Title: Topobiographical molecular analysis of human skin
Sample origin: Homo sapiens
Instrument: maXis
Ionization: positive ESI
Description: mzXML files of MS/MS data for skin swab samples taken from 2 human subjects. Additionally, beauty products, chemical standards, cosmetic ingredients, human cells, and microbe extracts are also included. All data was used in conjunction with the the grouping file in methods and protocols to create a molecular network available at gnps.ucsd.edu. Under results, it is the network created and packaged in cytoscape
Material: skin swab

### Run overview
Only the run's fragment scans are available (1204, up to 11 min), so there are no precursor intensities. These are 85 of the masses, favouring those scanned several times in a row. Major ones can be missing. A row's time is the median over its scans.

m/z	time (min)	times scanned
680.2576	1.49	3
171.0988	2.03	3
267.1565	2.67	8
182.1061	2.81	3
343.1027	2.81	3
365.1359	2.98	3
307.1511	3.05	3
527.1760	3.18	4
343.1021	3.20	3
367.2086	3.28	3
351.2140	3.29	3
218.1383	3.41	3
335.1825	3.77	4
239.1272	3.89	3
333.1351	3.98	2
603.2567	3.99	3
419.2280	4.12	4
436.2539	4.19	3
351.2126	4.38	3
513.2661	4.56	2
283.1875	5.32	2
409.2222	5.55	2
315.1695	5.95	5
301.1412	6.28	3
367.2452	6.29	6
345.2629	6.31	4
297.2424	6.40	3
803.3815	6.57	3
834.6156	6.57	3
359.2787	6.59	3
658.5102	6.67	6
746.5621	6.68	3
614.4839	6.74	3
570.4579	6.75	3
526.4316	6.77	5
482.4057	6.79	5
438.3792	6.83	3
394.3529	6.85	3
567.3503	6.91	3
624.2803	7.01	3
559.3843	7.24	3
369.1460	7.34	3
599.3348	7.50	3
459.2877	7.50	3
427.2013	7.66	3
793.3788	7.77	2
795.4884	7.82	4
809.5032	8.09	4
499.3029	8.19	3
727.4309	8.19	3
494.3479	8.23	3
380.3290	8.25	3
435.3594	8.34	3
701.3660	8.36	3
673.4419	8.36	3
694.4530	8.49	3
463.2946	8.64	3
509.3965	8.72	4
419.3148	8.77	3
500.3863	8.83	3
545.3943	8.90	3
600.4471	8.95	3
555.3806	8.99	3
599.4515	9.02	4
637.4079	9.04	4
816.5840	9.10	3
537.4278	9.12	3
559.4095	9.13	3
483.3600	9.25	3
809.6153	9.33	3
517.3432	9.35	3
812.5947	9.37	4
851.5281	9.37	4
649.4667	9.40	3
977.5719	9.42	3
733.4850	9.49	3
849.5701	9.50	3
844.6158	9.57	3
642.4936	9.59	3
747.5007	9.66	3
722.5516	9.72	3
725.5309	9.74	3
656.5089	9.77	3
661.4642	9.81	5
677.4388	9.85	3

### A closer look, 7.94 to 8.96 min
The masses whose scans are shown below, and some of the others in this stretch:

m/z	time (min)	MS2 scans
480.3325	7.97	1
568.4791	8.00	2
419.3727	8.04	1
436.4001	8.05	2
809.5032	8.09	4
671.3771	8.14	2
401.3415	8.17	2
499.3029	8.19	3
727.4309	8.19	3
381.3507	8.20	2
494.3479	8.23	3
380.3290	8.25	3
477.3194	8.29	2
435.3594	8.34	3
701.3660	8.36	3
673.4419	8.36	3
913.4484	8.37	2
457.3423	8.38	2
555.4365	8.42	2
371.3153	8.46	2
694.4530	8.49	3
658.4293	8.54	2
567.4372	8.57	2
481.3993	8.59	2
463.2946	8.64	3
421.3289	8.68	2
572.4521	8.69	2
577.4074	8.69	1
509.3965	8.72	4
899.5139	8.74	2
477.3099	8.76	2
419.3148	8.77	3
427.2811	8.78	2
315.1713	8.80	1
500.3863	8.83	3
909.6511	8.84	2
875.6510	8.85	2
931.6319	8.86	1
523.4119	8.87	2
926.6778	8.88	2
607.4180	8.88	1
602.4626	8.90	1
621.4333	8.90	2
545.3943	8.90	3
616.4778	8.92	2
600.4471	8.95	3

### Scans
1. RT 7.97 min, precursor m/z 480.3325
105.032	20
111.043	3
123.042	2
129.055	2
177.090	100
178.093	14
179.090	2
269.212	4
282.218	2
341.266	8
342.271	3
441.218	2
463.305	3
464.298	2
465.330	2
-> C27H46NO6+; most likely C27H42O6 as [M+NH4]+. No structure assigned.
Peaks: 341.266 = C20H37O4+ | 177.090 = C11H13O2+ | 105.032 = C7H5O+

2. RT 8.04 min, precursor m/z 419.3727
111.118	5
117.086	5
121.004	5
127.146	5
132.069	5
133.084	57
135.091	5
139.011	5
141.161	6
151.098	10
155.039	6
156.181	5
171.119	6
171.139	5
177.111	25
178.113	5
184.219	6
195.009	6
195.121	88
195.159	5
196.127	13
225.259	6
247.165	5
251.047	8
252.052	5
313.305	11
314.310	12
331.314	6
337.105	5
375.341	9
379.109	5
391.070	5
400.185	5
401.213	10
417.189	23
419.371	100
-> [M+H]+ of C24H50O5; a weak lead is 2-[2-[2-(2-hexadecoxyethoxy)ethoxy]ethoxy]ethanol, CCCCCCCCCCCCCCCCOCCOCCOCCOCCO or something close to it. Likely class: Organooxygen compounds.
Peaks: 419.371 = C24H51O5+ (precursor) | 375.341 = C22H47O4+ (loss of C2H4O) | 313.305 = C20H41O2+ | 195.121 = C8H19O5+ | 171.139 = C10H19O2+ | 151.098 = C6H15O4+ | 127.146 = C9H19+ | 111.118 = C8H15+

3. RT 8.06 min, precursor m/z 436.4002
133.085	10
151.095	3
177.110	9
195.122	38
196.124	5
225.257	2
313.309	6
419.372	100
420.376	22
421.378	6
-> Elutes with scan 2, and together they fit one molecule, C24H50O5, as [M+H]+ there and [M+NH4]+ here. The ion is then C24H54NO5+.
Ranked candidates for C24H50O5 [M+NH4]+: 0.50 2-[2-[2-(2-hexadecoxyethoxy)ethoxy]ethoxy]ethanol, CCCCCCCCCCCCCCCCOCCOCCOCCOCCO | 0.50 something else
Peaks: 419.372 = C24H51O5+ (loss of NH3) | 195.122 = C8H19O5+

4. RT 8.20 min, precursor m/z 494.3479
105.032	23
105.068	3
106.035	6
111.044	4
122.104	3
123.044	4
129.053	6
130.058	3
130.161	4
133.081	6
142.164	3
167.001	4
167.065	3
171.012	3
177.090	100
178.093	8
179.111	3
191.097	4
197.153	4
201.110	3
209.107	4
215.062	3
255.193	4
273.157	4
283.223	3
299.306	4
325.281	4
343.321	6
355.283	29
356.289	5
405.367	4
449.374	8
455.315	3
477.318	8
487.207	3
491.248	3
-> C28H48NO6+; most likely C28H44O6 as [M+NH4]+. No structure assigned.
Peaks: 477.318 = C28H45O6+ (loss of NH3) | 355.283 = C21H39O4+ | 343.321 = C21H43O3+ | 177.090 = C11H13O2+ | 129.053 = C6H9O3+ | 105.032 = C7H5O+

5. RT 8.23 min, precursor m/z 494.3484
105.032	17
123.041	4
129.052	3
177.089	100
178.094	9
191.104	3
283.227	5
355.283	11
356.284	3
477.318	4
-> C28H48NO6+; most likely C28H44O6 as [M+NH4]+. No structure assigned.
Peaks: 355.283 = C21H39O4+ | 283.227 = C17H31O3+ | 177.089 = C11H13O2+ | 105.032 = C7H5O+

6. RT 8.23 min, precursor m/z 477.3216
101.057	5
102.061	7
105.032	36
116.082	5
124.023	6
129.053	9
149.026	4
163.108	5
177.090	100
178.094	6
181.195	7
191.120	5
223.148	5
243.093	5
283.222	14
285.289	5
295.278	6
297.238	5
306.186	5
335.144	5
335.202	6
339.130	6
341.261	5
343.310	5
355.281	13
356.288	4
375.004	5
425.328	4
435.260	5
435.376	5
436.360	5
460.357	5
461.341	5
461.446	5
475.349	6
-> Elutes with scan 4, and the two masses fit one molecule, C28H44O6, as [M+NH4]+ there and [M+H]+ here. So this ion is probably C28H45O6+.
Peaks: 355.281 = C21H39O4+ | 335.144 = C18H23O6+ | 297.238 = C18H33O3+ | 283.222 = C17H31O3+ | 223.148 = C17H19+ | 181.195 = C13H25+ | 177.090 = C11H13O2+ | 129.053 = C6H9O3+ | 105.032 = C7H5O+

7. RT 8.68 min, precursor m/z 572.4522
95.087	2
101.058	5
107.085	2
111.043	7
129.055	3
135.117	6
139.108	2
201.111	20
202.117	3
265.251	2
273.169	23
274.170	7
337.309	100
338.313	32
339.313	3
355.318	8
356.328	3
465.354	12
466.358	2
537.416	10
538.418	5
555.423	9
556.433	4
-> C32H62NO7+; most likely C32H58O7 as [M+NH4]+. No structure assigned.
Peaks: 555.423 = C32H59O7+ (loss of NH3) | 537.416 = C32H57O6+ (loss of H2O + NH3) | 355.318 = C22H43O3+ | 337.309 = C22H41O2+ | 273.169 = C14H25O5+ | 201.111 = C10H17O4+ | 135.117 = C10H15+ | 111.043 = C6H7O2+ | 101.058 = C5H9O2+

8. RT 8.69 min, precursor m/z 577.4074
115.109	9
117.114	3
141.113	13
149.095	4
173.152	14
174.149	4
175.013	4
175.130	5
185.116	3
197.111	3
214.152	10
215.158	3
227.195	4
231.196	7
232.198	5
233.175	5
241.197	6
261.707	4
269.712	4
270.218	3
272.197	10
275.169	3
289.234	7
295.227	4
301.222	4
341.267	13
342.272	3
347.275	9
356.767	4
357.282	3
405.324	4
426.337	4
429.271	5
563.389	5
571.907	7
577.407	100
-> Elutes with scan 7, and together they fit one molecule, C32H58O7, as [M+NH4]+ there and [M+Na]+ here. So this ion is probably C32H58NaO7+.

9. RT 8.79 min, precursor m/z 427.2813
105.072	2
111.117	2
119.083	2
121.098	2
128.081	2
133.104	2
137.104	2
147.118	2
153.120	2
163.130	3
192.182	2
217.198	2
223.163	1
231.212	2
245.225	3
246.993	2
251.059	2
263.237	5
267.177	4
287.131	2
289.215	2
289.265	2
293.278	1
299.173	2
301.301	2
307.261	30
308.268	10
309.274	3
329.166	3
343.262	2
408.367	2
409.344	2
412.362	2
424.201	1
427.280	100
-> [M+Na]+ of C25H40O4; a weak lead is 2-O-(6-methylheptyl) 1-O-nonyl benzene-1,2-dicarboxylate, CCCCCCCCCOC(=O)c1ccccc1C(=O)OCCCCCC(C)C or something close to it. Likely class: Benzene and substituted derivatives. This ion alone may not settle the call.
Peaks: 427.280 = C25H40NaO4+ (precursor) | 263.237 = C18H31O+ | 231.212 = C17H27+ | 111.117 = C8H15+

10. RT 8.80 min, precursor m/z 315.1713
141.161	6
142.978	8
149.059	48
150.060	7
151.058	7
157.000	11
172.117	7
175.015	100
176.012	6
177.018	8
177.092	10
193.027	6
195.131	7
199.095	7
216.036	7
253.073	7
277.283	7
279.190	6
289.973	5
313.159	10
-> C16H28O4P+; most likely C16H27O4P as [M+H]+. No structure assigned. Likely class: Organic phosphoric acids and derivatives.
Ranked candidates for C16H27O4P [M+H]+: 0.21 8-methylnonyl phenyl hydrogen phosphate, CC(C)CCCCCCCOP(=O)(O)Oc1ccccc1 | 0.16 decyl phenyl hydrogen phosphate, CCCCCCCCCCOP(=O)(O)Oc1ccccc1 | 0.06 (4-decylphenyl) dihydrogen phosphate, CCCCCCCCCCc1ccc(OP(=O)(O)O)cc1 | 0.03 dipentyl phenyl phosphate, CCCCCOP(=O)(OCCCCC)Oc1ccccc1 | 0.03 [2-(8-methylnonyl)phenyl] dihydrogen phosphate, CC(C)CCCCCCCc1ccccc1OP(=O)(O)O | 0.51 something else
Peaks: 175.015 = C6H8O4P+

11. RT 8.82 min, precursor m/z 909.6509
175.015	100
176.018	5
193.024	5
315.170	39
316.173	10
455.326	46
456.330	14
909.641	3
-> Tentative composition C52H95O8P2+.
Ranked candidates for C26H47O4P [2M+H]+: 0.17 bis(8-methylnonyl) phenyl phosphate, CC(C)CCCCCCCOP(=O)(OCCCCCCCC(C)C)Oc1ccccc1 | 0.12 didecyl phenyl phosphate, CCCCCCCCCCOP(=O)(OCCCCCCCCCC)Oc1ccccc1 | 0.07 (4-hydroxyphenyl) bis(8-methylnonyl) phosphite, CC(C)CCCCCCCOP(OCCCCCCCC(C)C)Oc1ccc(O)cc1 | 0.64 something else
Peaks: 909.641 = C52H95O8P2+ (precursor) | 193.024 = C6H10O5P+

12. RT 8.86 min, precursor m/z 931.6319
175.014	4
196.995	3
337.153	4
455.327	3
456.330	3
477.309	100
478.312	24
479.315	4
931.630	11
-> Tentative composition C52H94NaO8P2+.

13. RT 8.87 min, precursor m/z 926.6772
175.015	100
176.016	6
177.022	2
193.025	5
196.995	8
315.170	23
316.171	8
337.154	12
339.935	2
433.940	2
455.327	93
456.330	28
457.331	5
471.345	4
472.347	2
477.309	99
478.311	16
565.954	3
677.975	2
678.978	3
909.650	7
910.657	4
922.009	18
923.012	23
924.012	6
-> Tentative composition C52H98NO8P2+. This ion alone may not settle the call.
Peaks: 909.650 = C52H95O8P2+ (loss of NH3) | 193.025 = C6H10O5P+

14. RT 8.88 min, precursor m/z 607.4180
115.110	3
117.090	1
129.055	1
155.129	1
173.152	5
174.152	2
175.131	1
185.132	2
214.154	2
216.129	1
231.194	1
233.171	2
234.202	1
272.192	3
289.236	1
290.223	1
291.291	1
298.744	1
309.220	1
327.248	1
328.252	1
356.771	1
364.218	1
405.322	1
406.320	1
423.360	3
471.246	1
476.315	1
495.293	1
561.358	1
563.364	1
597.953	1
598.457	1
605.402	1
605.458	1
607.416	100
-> C33H60NaO8+; most likely C33H60O8 as [M+Na]+. No structure assigned. This ion alone may not settle the call.
Peaks: 607.416 = C33H60NaO8+ (precursor) | 495.293 = C25H44NaO8+ | 405.322 = C22H45O6+ | 289.236 = C16H33O4+ | 233.171 = C12H25O4+ | 231.194 = C13H27O3+ | 185.132 = C14H17+ | 175.131 = C9H19O3+ | 173.152 = C10H21O2+ | 129.055 = C6H9O3+ | 117.090 = C6H13O2+ | 115.110 = C7H15O+

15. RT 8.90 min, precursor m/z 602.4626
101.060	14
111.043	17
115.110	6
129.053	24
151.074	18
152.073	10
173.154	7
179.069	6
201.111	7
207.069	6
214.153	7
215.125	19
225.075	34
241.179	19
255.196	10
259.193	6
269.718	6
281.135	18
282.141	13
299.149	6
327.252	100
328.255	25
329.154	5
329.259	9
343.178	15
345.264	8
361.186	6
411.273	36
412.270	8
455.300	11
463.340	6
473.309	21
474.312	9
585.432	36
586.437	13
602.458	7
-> Comes out with scan 14, and together they fit one molecule, C33H60O8, as [M+Na]+ there and [M+NH4]+ here. So this ion is probably C33H64NO8+.
Peaks: 602.458 = C33H64NO8+ (precursor) | 585.432 = C33H61O8+ (loss of NH3) | 473.309 = C25H45O8+ | 361.186 = C17H29O8+ | 345.264 = C19H37O5+ | 327.252 = C19H35O4+ | 299.149 = C15H23O6+ | 281.135 = C15H21O5+ | 241.179 = C14H25O3+ | 225.075 = C11H13O5+ | 215.125 = C11H19O4+ | 201.111 = C10H17O4+ | 179.069 = C10H11O3+ | 173.154 = C10H21O2+ | 151.074 = C9H11O2+ | 129.053 = C6H9O3+ | 115.110 = C7H15O+ | 111.043 = C6H7O2+ | 101.060 = C5H9O2+

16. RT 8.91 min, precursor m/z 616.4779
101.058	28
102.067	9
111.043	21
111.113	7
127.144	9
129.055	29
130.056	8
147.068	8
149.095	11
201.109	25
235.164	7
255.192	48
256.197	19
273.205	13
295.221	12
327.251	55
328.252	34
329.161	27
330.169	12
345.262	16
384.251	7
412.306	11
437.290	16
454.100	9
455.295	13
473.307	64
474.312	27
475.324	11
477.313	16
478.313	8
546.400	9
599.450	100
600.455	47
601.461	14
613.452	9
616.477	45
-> C34H66NO8+; most likely C34H62O8 as [M+NH4]+. No structure assigned. Likely class: Fatty Acyls.
Peaks: 616.477 = C34H66NO8+ (precursor) | 599.450 = C34H63O8+ (loss of NH3) | 546.400 = C29H56NO8+ (loss of C5H10) | 475.324 = C25H47O8+ | 473.307 = C25H45O8+ | 412.306 = C23H42NO5+ | 345.262 = C19H37O5+ | 327.251 = C19H35O4+ | 273.205 = C15H29O4+ | 255.192 = C15H27O3+ | 201.109 = C10H17O4+ | 149.095 = C10H13O+ | 129.055 = C6H9O3+ | 111.043 = C6H7O2+ | 101.058 = C5H9O2+

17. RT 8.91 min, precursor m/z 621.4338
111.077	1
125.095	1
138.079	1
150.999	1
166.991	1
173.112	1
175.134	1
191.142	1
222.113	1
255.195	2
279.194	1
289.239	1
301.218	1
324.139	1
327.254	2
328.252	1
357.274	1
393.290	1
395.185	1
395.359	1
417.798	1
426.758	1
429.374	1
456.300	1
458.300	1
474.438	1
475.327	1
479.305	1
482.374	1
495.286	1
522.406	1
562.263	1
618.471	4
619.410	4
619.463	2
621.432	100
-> Elutes with scan 16, and the two masses fit one molecule, C34H62O8, as [M+NH4]+ there and [M+Na]+ here. The ion is then C34H62NaO8+.

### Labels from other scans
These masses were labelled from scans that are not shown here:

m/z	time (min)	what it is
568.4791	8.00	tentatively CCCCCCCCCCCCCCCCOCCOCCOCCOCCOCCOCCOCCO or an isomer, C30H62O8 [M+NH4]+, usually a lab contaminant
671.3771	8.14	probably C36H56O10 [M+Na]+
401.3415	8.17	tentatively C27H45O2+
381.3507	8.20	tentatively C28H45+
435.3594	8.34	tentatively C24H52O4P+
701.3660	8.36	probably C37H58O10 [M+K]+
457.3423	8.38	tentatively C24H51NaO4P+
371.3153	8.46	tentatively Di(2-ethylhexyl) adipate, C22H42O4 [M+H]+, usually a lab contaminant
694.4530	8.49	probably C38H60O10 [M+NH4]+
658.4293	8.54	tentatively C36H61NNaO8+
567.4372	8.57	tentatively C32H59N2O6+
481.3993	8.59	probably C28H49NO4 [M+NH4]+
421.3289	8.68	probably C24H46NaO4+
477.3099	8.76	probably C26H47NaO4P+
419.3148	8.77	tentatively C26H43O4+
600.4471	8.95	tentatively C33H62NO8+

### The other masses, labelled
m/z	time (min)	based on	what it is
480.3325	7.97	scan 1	probably C27H42O6 [M+NH4]+
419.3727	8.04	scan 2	tentatively 2-[2-[2-(2-hexadecoxyethoxy)ethoxy]ethoxy]ethanol or an isomer, C24H50O5 [M+H]+, usually a lab contaminant
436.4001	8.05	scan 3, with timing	probably [M+NH4]+ of the molecule that gives 419.3727 (C24H50O5), usually a lab contaminant
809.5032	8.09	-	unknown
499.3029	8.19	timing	probably [M+Na]+ of the molecule that gives 494.3479 (C28H44O6)
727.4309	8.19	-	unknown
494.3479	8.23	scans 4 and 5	probably C28H44O6 [M+NH4]+
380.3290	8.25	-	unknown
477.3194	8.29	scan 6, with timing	probably [M+H]+ of the molecule that gives 494.3479 (C28H44O6)
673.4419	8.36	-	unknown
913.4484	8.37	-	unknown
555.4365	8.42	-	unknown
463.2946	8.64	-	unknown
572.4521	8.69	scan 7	probably C32H58O7 [M+NH4]+
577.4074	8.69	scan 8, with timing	probably [M+Na]+ of the molecule that gives 572.4521 (C32H58O7)
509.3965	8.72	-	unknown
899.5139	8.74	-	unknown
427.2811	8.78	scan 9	tentatively 2-O-(6-methylheptyl) 1-O-nonyl benzene-1,2-dicarboxylate or an isomer, C25H40O4 [M+Na]+, usually a lab contaminant
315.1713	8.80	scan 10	probably C16H27O4P [M+H]+
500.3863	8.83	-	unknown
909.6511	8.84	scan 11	tentatively C52H95O8P2+
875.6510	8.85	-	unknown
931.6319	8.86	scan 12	tentatively C52H94NaO8P2+
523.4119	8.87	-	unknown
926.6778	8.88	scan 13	tentatively C52H98NO8P2+
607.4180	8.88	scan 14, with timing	probably [M+Na]+ of the molecule that gives 602.4626 (C33H60O8)
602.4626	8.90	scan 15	probably C33H60O8 [M+NH4]+
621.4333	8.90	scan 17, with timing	probably [M+Na]+ of the molecule that gives 616.4778 (C34H62O8)
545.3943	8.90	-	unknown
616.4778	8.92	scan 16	probably C34H62O8 [M+NH4]+

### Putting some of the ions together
- At 8.04 min, 2 masses probably come from one molecule, tentatively 2-[2-[2-(2-hexadecoxyethoxy)ethoxy]ethoxy]ethanol or an isomer (C24H50O5), usually a lab contaminant: 419.3727 [M+H]+ and 436.4001 [M+NH4]+.
- At 8.23 min, 3 masses probably come from one molecule, C28H44O6: 494.3479 [M+NH4]+, 477.3194 [M+H]+ and 499.3029 [M+Na]+.
- At 8.69 min, 2 masses probably come from one molecule, C32H58O7: 572.4521 [M+NH4]+ and 577.4074 [M+Na]+.
- At 8.90 min, 2 masses probably come from one molecule, C33H60O8: 602.4626 [M+NH4]+ and 607.4180 [M+Na]+.
- At 8.92 min, 2 masses probably come from one molecule, C34H62O8: 616.4778 [M+NH4]+ and 621.4333 [M+Na]+.